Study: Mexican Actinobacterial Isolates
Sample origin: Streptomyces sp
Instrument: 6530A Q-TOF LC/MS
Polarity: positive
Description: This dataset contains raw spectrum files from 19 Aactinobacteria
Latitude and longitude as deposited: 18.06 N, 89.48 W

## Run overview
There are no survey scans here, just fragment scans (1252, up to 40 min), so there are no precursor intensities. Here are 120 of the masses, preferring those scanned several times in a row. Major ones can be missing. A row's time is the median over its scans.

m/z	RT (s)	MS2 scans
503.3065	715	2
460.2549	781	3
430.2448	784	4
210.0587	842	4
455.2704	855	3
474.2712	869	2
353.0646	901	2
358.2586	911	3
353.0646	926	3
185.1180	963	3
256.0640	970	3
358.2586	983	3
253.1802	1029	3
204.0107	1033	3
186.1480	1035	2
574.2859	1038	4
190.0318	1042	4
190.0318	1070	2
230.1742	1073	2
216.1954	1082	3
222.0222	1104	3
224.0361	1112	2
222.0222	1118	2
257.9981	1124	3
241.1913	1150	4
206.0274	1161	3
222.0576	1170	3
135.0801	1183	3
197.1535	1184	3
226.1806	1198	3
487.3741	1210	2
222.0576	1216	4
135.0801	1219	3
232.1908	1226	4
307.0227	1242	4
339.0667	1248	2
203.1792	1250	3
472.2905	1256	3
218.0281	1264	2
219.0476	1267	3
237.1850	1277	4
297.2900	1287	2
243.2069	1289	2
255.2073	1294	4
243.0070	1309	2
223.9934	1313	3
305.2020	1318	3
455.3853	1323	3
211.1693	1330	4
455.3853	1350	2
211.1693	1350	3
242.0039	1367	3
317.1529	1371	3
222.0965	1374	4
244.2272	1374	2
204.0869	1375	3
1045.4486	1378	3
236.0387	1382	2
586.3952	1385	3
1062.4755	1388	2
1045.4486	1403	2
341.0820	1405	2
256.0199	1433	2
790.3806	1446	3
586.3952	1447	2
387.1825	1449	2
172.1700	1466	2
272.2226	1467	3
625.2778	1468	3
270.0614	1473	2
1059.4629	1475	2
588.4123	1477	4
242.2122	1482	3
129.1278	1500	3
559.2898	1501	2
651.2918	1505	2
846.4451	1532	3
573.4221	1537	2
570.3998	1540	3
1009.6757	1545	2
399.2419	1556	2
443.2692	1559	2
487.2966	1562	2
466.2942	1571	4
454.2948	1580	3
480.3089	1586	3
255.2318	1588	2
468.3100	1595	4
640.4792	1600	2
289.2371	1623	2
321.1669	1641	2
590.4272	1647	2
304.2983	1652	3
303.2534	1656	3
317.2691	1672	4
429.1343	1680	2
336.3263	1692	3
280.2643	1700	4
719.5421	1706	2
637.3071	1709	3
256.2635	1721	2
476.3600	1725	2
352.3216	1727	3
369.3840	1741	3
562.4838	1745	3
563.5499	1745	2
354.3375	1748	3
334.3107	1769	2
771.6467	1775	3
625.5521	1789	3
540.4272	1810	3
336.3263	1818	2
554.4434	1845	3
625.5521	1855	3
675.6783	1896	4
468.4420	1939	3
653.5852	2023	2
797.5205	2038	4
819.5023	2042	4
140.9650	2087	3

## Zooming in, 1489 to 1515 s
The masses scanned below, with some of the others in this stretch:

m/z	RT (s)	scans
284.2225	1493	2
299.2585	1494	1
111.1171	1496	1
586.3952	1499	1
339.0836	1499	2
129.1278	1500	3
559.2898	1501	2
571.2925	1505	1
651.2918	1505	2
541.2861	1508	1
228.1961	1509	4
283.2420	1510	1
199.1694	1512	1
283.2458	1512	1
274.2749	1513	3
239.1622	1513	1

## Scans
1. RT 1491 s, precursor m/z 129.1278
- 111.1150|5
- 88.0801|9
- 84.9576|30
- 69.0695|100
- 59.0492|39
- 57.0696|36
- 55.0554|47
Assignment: Ion C8H17O+, likely [M+H]+ of C8H16O; structure open. Estimated probability 0.91. Likely class: Organooxygen compounds.
Annotated peaks: 55.0554 C4H7+ loss of C4H10O | 57.0696 C4H9+ loss of C4H8O | 59.0492 C3H7O+ loss of C5H10 | 69.0695 C5H9+ loss of C3H8O | 111.1150 C8H15+ loss of H2O
Candidates for C8H16O [M+H]+, with the chance of each: 1-Octen-3-ol, C=CC(O)CCCCC: 23% | 2-Octanone, CCCCCCC(C)=O: 7% | 5-Methylheptan-2-one, CCC(C)CCC(C)=O: 4% | something else: 66%

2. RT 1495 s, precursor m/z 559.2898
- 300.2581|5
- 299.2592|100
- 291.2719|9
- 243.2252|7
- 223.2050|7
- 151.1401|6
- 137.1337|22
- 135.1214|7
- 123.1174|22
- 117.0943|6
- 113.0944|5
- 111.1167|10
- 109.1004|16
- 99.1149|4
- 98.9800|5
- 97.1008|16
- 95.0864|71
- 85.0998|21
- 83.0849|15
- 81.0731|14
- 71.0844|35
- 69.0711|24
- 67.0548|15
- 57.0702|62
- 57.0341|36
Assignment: Tentatively the lipid LPI 15:0 (C24H47O12P, [M+H]+). Estimated probability 0.57.
Annotated peaks: 57.0341 C3H5O+ | 57.0702 C4H9+ | 67.0548 C5H7+ | 69.0711 C5H9+ | 71.0844 C5H11+ | 83.0849 C6H11+ | 85.0998 C6H13+ | 95.0864 C7H11+ | 97.1008 C7H13+ | 99.1149 C7H15+ | 109.1004 C8H13+ | 111.1167 C8H15+ | 113.0944 C7H13O+ | 123.1174 C9H15+ | 137.1337 C10H17+ | 223.2050 C15H27O+ | 299.2592 C18H35O3+

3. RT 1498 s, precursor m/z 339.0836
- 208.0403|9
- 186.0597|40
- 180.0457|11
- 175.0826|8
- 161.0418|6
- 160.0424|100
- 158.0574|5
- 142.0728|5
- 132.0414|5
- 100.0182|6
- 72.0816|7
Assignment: [M+H]+ of C15H18N2O3S2; probably Pyochelin Methyl Ester, COC(=O)C1CSC(C2CSC(c3ccccc3O)=N2)N1C or a near isomer. Estimated probability 0.79.
Annotated peaks: 72.0816 C4H10N+ | 160.0424 C6H10NO2S+ loss of C9H9NOS | 161.0418 C10H9S+ loss of C5H10N2O3S | 186.0597 C8H12NO2S+ loss of C7H7NOS | 208.0403 C10H10NO2S+ loss of C5H9NOS
Candidates for C15H18N2O3S2 [M+H]+, with the chance of each: Pyochelin Methyl Ester, COC(=O)C1CSC(C2CSC(c3ccccc3O)=N2)N1C: 14% | Thiazostatin B, CN1C(C2CSC(c3ccccc3O)=N2)SCC1(C)C(=O)O: 14% | something else: 72%

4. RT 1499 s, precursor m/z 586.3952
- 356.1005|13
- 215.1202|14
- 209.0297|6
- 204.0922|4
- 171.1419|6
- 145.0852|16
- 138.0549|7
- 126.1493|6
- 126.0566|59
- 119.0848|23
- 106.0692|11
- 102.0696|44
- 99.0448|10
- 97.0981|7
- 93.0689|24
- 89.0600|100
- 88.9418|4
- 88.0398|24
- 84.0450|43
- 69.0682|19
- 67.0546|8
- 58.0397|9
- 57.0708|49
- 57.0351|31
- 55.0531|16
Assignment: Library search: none. No formula scored well. By mass alone: 126.0566 C6H8NO2+, 89.0600 C4H9O2+, 88.0398 C3H6NO2+, 84.0450 C4H6NO+, 69.0682 C5H9+, 57.0708 C4H9+, 57.0351 C3H5O+, 55.0531 C4H7+.

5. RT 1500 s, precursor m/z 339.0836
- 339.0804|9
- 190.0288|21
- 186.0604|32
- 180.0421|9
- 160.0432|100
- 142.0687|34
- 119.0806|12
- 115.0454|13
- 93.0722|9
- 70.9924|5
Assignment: [M+H]+ of C15H18N2O3S2; probably Pyochelin Methyl Ester, COC(=O)C1CSC(C2CSC(c3ccccc3O)=N2)N1C or a near isomer. A better scan would help confirm this. Estimated probability 0.77.
Annotated peaks: 119.0806 C4H11N2O2+ | 142.0687 C7H12NS+ loss of C8H7NO3S | 160.0432 C6H10NO2S+ loss of C9H9NOS | 339.0804 precursor
Candidates for C15H18N2O3S2 [M+H]+, with the chance of each: Pyochelin Methyl Ester, COC(=O)C1CSC(C2CSC(c3ccccc3O)=N2)N1C: 27% | Thiazostatin B, CN1C(C2CSC(c3ccccc3O)=N2)SCC1(C)C(=O)O: 17% | something else: 56%

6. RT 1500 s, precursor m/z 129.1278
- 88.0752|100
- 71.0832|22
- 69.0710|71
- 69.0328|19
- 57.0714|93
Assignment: Ion C8H17O+, likely [M+H]+ of C8H16O; structure open. Estimated probability 0.94.
Annotated peaks: 57.0714 C4H9+ loss of C4H8O | 69.0710 C5H9+ loss of C3H8O
Candidates for C8H16O [M+H]+, with the chance of each: Octanal, CCCCCCCC=O: 41% | 2-Ethylhexanal, CCCCC(C=O)CC: 11% | 3,5-Dimethylhexanal, CC(C)CC(C)CC=O: 5% | something else: 43%

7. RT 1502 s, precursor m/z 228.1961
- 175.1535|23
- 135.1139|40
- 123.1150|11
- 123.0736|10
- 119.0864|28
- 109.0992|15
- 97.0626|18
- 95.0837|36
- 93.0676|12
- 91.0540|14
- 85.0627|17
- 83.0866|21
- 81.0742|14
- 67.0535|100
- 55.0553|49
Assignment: Composition C13H26NO2+; not identified further. Estimated probability 0.98.
Annotated peaks: 55.0553 C4H7+ loss of C9H19NO2 | 67.0535 C5H7+ loss of C8H19NO2 | 83.0866 C6H11+ loss of C7H15NO2 | 91.0540 C7H7+ | 95.0837 C7H11+ loss of C6H15NO2 | 109.0992 C8H13+ loss of C5H13NO2 | 119.0864 C9H11+ | 123.1150 C9H15+ loss of C4H11NO2

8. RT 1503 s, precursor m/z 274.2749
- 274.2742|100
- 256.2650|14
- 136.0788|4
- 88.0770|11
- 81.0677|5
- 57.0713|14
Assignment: Ion C16H36NO2+, likely [M+H]+ of C16H35NO2; structure open. Estimated probability 0.92.
Annotated peaks: 57.0713 C4H9+ | 88.0770 C4H10NO+ loss of C12H26O | 256.2650 C16H34NO+ loss of H2O | 274.2742 precursor
Candidates, with the chance of each: Lauryldiethanolamine, CCCCCCCCCCCCN(CCO)CCO as [M+H]+: 37% | Palmitic acid, CCCCCCCCCCCCCCCC(=O)O as [M+NH4]+: 16% | something else: 47%

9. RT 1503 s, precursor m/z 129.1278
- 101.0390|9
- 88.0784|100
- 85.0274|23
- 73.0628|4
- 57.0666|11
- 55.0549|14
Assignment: Ion C8H17O+, likely [M+H]+ of C8H16O; structure open. Much of the strong signal is not assigned to this ion.

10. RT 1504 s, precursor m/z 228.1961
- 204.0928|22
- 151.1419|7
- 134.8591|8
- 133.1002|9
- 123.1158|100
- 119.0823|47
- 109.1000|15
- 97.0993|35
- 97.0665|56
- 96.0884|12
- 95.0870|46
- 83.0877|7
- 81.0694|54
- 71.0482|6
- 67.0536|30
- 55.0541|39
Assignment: Composition C13H26NO2+; not identified further. Estimated probability 1.00.
Annotated peaks: 55.0541 C4H7+ loss of C9H19NO2 | 67.0536 C5H7+ loss of C8H19NO2 | 71.0482 C4H7O+ loss of C9H19NO | 81.0694 C6H9+ loss of C7H17NO2 | 95.0870 C7H11+ loss of C6H15NO2 | 97.0665 C6H9O+ loss of C7H17NO | 97.0993 C7H13+ loss of C6H13NO2 | 109.1000 C8H13+ loss of C5H13NO2 | 123.1158 C9H15+ loss of C4H11NO2 | 133.1002 C10H13+

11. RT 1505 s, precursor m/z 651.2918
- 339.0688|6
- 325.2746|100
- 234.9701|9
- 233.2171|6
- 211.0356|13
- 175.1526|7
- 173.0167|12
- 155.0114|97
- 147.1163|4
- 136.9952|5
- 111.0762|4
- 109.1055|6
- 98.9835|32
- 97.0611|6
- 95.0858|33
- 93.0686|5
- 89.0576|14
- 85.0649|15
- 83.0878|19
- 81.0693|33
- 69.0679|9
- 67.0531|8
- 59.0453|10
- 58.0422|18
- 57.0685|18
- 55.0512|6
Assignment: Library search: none. No formula scored well. By mass alone: 69.0679 C5H9+, 57.0685 C4H9+.

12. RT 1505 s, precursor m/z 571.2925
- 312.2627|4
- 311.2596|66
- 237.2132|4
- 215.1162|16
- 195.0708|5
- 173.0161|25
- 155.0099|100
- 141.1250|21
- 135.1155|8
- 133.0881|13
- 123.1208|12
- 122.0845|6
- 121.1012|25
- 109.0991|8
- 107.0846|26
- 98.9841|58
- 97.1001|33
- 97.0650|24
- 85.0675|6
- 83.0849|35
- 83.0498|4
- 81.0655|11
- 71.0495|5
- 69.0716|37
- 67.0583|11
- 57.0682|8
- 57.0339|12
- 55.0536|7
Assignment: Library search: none. No formula scored well. By mass alone: 97.1001 C7H13+, 83.0849 C6H11+, 69.0716 C5H9+, 57.0682 C4H9+, 57.0339 C3H5O+, 55.0536 C4H7+.

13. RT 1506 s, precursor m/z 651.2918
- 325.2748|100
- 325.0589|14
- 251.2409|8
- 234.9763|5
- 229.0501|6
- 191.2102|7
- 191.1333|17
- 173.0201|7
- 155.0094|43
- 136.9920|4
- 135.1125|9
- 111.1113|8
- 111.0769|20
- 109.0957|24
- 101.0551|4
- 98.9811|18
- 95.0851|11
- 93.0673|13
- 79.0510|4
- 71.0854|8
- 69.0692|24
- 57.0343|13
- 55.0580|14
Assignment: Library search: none. No formula scored well. By mass alone: 71.0854 C5H11+, 69.0692 C5H9+, 57.0343 C3H5O+.

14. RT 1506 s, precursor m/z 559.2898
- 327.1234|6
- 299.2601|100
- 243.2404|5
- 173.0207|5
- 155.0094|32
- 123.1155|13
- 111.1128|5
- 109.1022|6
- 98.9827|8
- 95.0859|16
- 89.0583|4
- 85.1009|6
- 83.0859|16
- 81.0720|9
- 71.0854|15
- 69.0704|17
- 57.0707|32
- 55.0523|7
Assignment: Ion C24H48O12P+, likely [M+H]+ of C24H47O12P; structure open. A better scan would help confirm this. Estimated probability 0.92.
Annotated peaks: 55.0523 C4H7+ | 57.0707 C4H9+ | 69.0704 C5H9+ | 71.0854 C5H11+ | 83.0859 C6H11+ | 85.1009 C6H13+ | 89.0583 C4H9O2+ | 95.0859 C7H11+ | 98.9827 H4O4P+ | 109.1022 C8H13+ | 123.1155 C9H15+ | 155.0094 C3H8O5P+ | 173.0207 C3H10O6P+ | 299.2601 C18H35O3+ | 327.1234 C12H24O8P+

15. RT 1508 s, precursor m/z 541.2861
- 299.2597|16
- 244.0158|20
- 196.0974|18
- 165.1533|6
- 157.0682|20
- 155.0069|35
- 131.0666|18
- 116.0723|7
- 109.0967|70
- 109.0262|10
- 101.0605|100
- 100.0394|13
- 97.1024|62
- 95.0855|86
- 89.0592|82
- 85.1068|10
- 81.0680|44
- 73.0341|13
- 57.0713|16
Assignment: Best ion formula, uncertain: C29H50BrO4+. Estimated probability 0.52.
Annotated peaks: 57.0713 C4H9+ | 81.0680 C6H9+ | 95.0855 C7H11+ | 97.1024 C7H13+ | 101.0605 C5H9O2+ | 299.2597 C18H35O3+
Candidates for C29H49BrO4 [M+H]+, with the chance of each: CCC(C(C)C)C(O)C(O)C(C)C1CCC2C3CC(=O)C4(O)CC(Br)CCC4(C)C3CCC12C: 46% | something else: 54%

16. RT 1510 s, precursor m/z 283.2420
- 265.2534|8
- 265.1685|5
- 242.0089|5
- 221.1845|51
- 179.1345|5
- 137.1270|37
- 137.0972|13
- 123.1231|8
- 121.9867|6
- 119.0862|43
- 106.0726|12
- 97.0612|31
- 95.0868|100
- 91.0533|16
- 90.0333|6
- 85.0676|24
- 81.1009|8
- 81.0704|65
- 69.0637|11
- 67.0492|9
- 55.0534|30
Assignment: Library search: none. No formula scored well. By mass alone: 95.0868 C7H11+, 81.0704 C6H9+, 55.0534 C4H7+.

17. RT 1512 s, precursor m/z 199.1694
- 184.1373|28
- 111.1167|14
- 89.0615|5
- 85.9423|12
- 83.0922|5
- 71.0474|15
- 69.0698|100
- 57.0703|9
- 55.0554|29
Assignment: Ion C12H23O2+, likely [M+H]+ of C12H22O2; structure open. A better scan would help confirm this. Estimated probability 0.75.
Annotated peaks: 55.0554 C4H7+ loss of C8H16O2 | 57.0703 C4H9+ loss of C8H14O2 | 69.0698 C5H9+ loss of C7H14O2 | 71.0474 C4H7O+ loss of C8H16O | 111.1167 C8H15+ loss of C4H8O2

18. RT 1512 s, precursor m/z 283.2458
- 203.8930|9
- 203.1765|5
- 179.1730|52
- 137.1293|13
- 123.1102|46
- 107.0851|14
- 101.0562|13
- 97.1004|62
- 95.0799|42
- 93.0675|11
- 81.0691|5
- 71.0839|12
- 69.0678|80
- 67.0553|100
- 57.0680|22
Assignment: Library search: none. No formula scored well. By mass alone: 97.1004 C7H13+, 71.0839 C5H11+, 67.0553 C5H7+, 57.0680 C4H9+.

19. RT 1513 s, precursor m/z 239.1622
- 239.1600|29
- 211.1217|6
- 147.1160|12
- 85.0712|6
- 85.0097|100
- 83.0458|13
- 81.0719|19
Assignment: Best ion formula, uncertain: C14H23O3+. A better scan would help confirm this. Much of the strong signal is not assigned to this ion.

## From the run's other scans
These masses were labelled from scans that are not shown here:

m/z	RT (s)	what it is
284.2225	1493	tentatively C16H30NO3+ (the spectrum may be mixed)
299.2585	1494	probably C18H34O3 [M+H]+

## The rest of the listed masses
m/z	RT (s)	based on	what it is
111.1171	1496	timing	probably [M+H-H2O]+ of the molecule that gives 129.1278 (C8H16O)
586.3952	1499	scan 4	unknown
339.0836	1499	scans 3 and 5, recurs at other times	likely Pyochelin Methyl Ester or an isomer, C15H18N2O3S2 [M+H]+ (perhaps background, or a peak's tail)
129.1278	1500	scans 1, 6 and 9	probably C8H16O [M+H]+
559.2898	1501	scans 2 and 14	tentatively LPI 15:0, C24H47O12P [M+H]+
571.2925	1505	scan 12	unknown
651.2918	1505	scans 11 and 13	unknown
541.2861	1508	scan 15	tentatively C29H50BrO4+
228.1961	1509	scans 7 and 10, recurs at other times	C13H26NO2+ (perhaps background, or a peak's tail)
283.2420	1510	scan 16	unknown
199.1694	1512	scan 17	probably C12H22O2 [M+H]+
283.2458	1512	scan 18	unknown
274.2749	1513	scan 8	probably C16H35NO2 [M+H]+
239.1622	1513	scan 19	tentatively C14H23O3+ (the spectrum may be mixed)

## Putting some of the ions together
- At 1500 s, 2 masses probably come from one molecule, C8H16O: 129.1278 [M+H]+ and 111.1171 [M+H-H2O]+.